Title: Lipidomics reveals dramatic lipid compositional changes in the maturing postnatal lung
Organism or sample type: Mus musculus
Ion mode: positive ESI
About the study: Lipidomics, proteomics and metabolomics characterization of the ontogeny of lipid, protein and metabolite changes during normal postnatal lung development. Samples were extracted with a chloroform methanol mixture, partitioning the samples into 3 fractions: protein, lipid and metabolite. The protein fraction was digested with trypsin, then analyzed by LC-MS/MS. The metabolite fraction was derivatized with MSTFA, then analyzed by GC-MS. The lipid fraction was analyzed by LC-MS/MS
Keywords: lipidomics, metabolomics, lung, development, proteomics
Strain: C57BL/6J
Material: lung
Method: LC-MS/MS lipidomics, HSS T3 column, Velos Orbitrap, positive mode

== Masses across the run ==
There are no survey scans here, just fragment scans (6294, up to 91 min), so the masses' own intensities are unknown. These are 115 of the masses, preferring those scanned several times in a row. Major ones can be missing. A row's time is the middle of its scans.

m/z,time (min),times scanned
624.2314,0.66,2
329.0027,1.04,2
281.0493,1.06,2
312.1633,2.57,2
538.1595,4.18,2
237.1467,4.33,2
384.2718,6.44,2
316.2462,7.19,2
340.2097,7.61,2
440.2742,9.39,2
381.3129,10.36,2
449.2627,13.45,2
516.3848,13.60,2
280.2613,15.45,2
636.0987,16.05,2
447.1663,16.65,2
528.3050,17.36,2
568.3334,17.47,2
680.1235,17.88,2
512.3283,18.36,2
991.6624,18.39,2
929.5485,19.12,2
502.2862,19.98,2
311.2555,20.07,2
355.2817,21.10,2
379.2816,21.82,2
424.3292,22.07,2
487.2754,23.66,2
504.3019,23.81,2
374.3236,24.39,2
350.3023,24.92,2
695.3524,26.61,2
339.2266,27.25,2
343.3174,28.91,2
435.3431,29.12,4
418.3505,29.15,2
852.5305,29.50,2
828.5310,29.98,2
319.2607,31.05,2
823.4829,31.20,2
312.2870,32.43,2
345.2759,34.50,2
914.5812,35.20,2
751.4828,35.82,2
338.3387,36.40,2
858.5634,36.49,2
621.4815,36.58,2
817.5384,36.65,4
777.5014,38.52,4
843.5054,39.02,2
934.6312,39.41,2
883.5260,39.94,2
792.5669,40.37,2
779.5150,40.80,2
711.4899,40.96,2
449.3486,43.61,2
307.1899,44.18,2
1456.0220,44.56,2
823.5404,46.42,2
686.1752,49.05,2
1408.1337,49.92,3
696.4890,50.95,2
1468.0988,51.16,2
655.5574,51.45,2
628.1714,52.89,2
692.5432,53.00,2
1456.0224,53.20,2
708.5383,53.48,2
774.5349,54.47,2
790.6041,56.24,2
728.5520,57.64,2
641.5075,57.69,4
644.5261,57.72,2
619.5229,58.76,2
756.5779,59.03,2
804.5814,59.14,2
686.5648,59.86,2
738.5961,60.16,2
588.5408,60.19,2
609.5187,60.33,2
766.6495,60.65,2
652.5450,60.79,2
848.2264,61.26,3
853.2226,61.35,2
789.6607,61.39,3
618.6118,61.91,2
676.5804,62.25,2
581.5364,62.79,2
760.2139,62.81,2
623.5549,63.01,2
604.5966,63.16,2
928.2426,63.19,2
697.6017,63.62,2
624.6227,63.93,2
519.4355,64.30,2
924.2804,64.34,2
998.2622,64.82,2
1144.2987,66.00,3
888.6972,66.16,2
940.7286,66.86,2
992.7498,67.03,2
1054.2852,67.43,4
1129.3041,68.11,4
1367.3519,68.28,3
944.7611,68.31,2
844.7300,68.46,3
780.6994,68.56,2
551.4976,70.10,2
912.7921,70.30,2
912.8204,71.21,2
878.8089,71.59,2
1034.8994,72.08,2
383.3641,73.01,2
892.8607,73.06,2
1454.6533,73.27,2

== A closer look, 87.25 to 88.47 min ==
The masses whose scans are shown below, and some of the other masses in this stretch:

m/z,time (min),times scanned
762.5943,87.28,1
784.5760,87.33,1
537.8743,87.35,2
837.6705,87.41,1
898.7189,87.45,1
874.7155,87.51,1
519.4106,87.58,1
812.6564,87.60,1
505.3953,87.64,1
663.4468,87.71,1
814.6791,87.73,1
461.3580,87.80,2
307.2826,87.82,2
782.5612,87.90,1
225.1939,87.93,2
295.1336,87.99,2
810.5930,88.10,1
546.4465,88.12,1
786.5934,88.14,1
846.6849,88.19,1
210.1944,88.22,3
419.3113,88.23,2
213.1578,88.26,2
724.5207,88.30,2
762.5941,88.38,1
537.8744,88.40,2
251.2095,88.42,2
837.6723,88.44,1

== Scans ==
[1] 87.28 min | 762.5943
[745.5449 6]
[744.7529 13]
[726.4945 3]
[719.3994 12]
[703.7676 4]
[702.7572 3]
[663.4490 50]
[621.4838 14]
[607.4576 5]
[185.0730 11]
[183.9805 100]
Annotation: Best ion formula, uncertain: C42H85NO8P+.

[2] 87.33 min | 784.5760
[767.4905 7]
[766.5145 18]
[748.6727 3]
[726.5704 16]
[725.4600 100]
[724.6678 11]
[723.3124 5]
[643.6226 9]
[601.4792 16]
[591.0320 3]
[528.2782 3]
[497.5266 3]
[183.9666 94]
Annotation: Best ion formula, uncertain: C42H84NNaO8P+. This ion alone may not settle the call.

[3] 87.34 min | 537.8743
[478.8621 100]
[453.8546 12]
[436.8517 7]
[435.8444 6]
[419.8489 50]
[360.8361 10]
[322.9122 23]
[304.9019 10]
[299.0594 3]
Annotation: Likely inorganic or metal-containing ion. Confidence 0.80.

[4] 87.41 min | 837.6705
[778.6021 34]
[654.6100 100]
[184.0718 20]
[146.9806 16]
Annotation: Probably SM 42:1;O2, C47H95N2O6P, as [M+Na]+. Confidence 0.81.
Assigned peaks: 778.6021: C44H86NNaO6P+ (C3H9N lost); 654.6100: C42H81NNaO2+; 146.9806: C2H5NaO4P+

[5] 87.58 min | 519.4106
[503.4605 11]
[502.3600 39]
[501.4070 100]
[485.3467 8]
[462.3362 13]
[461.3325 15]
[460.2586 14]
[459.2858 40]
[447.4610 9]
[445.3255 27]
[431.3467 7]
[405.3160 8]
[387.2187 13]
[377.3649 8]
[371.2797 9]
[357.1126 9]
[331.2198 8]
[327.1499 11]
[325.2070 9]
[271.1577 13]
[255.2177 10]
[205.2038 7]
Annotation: Best ion formula, uncertain: C31H55N2O4+.

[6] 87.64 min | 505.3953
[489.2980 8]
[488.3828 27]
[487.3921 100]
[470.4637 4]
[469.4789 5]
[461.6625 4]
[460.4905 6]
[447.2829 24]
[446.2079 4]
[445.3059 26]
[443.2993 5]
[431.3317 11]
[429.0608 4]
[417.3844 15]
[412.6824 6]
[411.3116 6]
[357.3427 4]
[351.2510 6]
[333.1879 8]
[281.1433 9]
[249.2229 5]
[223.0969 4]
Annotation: Best ion formula, uncertain: C30H53N2O4+.

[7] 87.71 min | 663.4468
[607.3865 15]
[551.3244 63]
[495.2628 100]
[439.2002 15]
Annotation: Likely Tris(2,4-di-tert-butylphenyl)phosphate, CC(C)(C)c1ccc(OP(=O)(Oc2ccc(C(C)(C)C)cc2C(C)(C)C)Oc2ccc(C(C)(C)C)cc2C(C)(C)C)c(C(C)(C)C)c1 or a close isomer (C42H63O4P, [M+H]+). Confidence 0.75. Likely class: Organic phosphoric acids and derivatives.
Structure candidates for C42H63O4P [M+H]+, most likely first: Tris(2,4-di-tert-butylphenyl)phosphate, CC(C)(C)c1ccc(OP(=O)(Oc2ccc(C(C)(C)C)cc2C(C)(C)C)Oc2ccc(C(C)(C)C)cc2C(C)(C)C)c(C(C)(C)C)c1, p=40%; tris(3,5-ditert-butylphenyl) phosphate, CC(C)(C)c1cc(OP(=O)(Oc2cc(C(C)(C)C)cc(C(C)(C)C)c2)Oc2cc(C(C)(C)C)cc(C(C)(C)C)c2)cc(C(C)(C)C)c1, p=4%; something else, p=56%
Assigned peaks: 607.3865: C38H56O4P+ (C4H8 lost); 551.3244: C34H48O4P+; 495.2628: C30H40O4P+; 439.2002: C26H32O4P+

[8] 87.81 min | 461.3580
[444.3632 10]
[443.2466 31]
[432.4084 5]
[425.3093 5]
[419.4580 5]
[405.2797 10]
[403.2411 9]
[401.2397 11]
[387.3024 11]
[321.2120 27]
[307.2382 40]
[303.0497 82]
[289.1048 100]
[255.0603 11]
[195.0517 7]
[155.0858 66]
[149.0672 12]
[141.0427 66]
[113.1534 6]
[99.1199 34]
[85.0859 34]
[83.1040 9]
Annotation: Best ion formula, uncertain: C29H49O4+. This scan alone may not settle the call. Much of the strong signal is not assigned to this ion.

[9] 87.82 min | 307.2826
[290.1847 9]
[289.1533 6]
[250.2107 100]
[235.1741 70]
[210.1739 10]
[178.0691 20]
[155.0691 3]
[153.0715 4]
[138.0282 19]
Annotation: Composition C18H35N4+; not identified further. This scan alone may not settle the call. Much of the strong signal is not assigned to this ion.

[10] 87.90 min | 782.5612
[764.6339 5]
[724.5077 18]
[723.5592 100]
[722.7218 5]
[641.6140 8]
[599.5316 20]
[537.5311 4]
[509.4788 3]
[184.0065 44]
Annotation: Best ion formula, uncertain: C44H81NO8P+.

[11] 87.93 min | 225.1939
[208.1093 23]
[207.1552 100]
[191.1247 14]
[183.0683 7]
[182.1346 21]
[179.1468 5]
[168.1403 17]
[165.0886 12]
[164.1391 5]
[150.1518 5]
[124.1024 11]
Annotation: Composition C13H25N2O+; not identified further. This scan alone may not settle the call. Much of the strong signal is not assigned to this ion.

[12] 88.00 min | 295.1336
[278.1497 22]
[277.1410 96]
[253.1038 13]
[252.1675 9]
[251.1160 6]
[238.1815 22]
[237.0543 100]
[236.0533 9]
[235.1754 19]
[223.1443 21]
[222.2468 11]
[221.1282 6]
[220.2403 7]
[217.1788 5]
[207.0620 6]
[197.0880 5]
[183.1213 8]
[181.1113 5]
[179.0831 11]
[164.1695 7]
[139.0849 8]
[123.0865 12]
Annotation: Likely siloxane background ion. This scan alone may not settle the call. Confidence 0.93.

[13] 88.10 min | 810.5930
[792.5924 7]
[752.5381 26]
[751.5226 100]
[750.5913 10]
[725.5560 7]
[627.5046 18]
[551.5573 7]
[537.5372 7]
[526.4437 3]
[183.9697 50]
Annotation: Best ion formula, uncertain: C46H85NO8P+. Confidence 0.55.
Assigned peaks: 751.5226: C43H76O8P+ (C3H9N lost); 627.5046: C37H72O5P+; 537.5372: C39H69+

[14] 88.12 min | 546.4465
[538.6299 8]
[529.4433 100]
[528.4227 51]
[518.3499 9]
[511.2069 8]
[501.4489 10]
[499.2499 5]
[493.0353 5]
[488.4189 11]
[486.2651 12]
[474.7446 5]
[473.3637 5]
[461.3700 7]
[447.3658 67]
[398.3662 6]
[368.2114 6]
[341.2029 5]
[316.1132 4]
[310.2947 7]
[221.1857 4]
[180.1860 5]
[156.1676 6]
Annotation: Best ion formula, uncertain: C34H60NO4+. Confidence 0.55.
Assigned peaks: 529.4433: C34H59NO3+•; 501.4489: C33H59NO2+•; 488.4189: C32H56O3+•; 447.3658: C28H49NO3+•

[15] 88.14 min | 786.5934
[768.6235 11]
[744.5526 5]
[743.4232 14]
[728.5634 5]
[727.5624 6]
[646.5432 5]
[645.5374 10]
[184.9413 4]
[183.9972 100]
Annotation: Best ion formula, uncertain: C44H85NO8P+. Much of the strong signal is not assigned to this ion.

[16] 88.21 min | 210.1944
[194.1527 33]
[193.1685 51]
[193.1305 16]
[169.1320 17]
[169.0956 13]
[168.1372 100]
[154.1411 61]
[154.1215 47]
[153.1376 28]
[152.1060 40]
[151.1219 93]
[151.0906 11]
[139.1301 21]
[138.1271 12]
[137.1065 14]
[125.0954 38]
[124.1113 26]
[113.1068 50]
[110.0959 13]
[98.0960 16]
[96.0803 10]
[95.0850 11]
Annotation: Composition C12H24N3+; not identified further. This scan alone may not settle the call.

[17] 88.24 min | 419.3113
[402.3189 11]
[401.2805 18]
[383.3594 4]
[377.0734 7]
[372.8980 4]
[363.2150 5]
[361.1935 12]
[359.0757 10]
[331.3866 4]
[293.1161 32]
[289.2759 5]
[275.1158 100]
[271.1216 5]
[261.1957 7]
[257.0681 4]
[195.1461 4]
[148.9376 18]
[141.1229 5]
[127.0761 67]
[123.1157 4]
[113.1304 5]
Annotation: Best ion formula, uncertain: C26H43O4+. This scan alone may not settle the call. Much of the strong signal is not assigned to this ion.

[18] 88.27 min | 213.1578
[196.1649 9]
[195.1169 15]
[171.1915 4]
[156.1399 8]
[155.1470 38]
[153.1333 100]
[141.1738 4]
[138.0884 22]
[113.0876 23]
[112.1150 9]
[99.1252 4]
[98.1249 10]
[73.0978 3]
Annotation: Best ion formula, uncertain: C11H21N2O2+. Much of the strong signal is not assigned to this ion.

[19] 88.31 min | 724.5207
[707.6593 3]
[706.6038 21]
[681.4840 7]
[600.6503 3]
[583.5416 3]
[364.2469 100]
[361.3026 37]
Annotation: Composition C41H75NO7P+; not identified further. Confidence 0.98. Likely class: Glycerophospholipids. This scan alone may not settle the call.
Assigned peaks: 364.2469: C21H34NO4+

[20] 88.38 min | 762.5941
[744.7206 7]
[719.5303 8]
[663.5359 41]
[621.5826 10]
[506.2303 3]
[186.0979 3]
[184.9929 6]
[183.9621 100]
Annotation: Probably PE 37:0, C42H84NO8P, as [M+H]+. Confidence 0.74.
Assigned peaks: 183.9621: C2H3NO7P+

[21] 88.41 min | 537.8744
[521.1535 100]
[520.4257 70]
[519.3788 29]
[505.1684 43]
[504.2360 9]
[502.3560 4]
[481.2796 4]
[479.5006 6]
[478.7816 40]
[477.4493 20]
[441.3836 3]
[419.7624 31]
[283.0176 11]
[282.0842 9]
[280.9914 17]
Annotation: Likely inorganic or metal-containing ion. This scan alone may not settle the call. Confidence 0.78.

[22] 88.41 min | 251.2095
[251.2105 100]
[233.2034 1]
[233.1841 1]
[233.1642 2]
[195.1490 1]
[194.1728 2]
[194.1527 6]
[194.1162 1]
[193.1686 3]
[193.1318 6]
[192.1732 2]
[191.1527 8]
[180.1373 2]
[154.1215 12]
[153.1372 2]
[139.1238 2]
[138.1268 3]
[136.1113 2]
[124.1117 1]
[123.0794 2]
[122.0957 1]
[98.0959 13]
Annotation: Ranked ion formulas (unconfirmed): C15H27N2O+, score 0.54. Top candidate: [M+H]+ of C15H26N2O. If C15H27N2O+: peaks explained: 194.1527 C12H20NO+, 193.1686 C12H21N2+, 193.1318 C11H17N2O+, 192.1732 C13H22N+, 191.1527 C12H19N2+, 180.1373 C11H18NO+, 154.1215 C9H16NO+, 153.1372 C9H17N2+, 138.1268 C9H16N+, 136.1113 C9H14N+, 124.1117 C8H14N+, 123.0794 C8H11O+, 122.0957 C8H12N+, 98.0959 C6H12N+. Precursor loses C4H8 to 195.1490.

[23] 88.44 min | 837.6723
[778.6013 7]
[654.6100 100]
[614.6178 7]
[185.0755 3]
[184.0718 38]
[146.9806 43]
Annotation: Probably SM 42:1;O2, C47H95N2O6P, as [M+Na]+. Confidence 0.81.
Assigned peaks: 778.6013: C44H86NNaO6P+ (C3H9N lost); 654.6100: C42H81NNaO2+; 146.9806: C2H5NaO4P+

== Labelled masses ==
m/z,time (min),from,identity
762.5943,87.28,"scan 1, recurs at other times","tentatively C42H85NO8P+ (perhaps background, or a peak's tail)"
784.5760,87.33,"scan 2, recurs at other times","tentatively C42H84NNaO8P+ (perhaps background, or a peak's tail)"
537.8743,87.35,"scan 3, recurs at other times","probably an inorganic or metal-containing ion (perhaps background, or a peak's tail)"
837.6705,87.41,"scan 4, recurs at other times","likely SM 42:1;O2, C47H95N2O6P [M+Na]+ (perhaps background, or a peak's tail)"
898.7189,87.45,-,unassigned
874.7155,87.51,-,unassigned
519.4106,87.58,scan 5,tentatively C31H55N2O4+
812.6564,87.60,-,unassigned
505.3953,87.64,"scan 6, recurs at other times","tentatively C30H53N2O4+ (perhaps background, or a peak's tail)"
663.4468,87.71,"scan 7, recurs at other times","likely Tris(2,4-di-tert-butylphenyl)phosphate or an isomer, C42H63O4P [M+H]+, usually a lab contaminant (perhaps background, or a peak's tail)"
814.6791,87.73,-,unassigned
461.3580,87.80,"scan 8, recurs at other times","tentatively C29H49O4+ (the spectrum may be mixed) (perhaps background, or a peak's tail)"
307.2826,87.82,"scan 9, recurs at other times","probably C18H35N4+ (the spectrum may be mixed) (perhaps background, or a peak's tail)"
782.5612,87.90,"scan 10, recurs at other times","tentatively C44H81NO8P+ (perhaps background, or a peak's tail)"
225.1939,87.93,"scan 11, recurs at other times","probably C13H25N2O+ (the spectrum may be mixed) (perhaps background, or a peak's tail)"
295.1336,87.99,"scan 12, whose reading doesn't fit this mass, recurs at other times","unassigned (perhaps background, or a peak's tail)"
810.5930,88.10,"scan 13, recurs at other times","tentatively C46H85NO8P+ (perhaps background, or a peak's tail)"
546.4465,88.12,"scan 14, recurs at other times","tentatively C34H60NO4+ (perhaps background, or a peak's tail)"
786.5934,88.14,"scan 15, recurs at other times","tentatively C44H85NO8P+ (the spectrum may be mixed) (perhaps background, or a peak's tail)"
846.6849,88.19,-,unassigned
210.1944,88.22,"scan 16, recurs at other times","probably C12H24N3+ (perhaps background, or a peak's tail)"
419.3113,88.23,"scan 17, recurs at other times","tentatively C26H43O4+ (the spectrum may be mixed) (perhaps background, or a peak's tail)"
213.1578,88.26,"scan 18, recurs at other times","tentatively C11H21N2O2+ (the spectrum may be mixed) (perhaps background, or a peak's tail)"
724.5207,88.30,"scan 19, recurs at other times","probably C41H75NO7P+ (perhaps background, or a peak's tail)"
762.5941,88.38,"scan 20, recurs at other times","likely PE 37:0, C42H84NO8P [M+H]+ (perhaps background, or a peak's tail)"
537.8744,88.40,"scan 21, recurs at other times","probably an inorganic or metal-containing ion (perhaps background, or a peak's tail)"
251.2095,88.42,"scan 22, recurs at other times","unassigned (perhaps background, or a peak's tail)"
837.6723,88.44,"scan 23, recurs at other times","likely SM 42:1;O2, C47H95N2O6P [M+Na]+ (perhaps background, or a peak's tail)"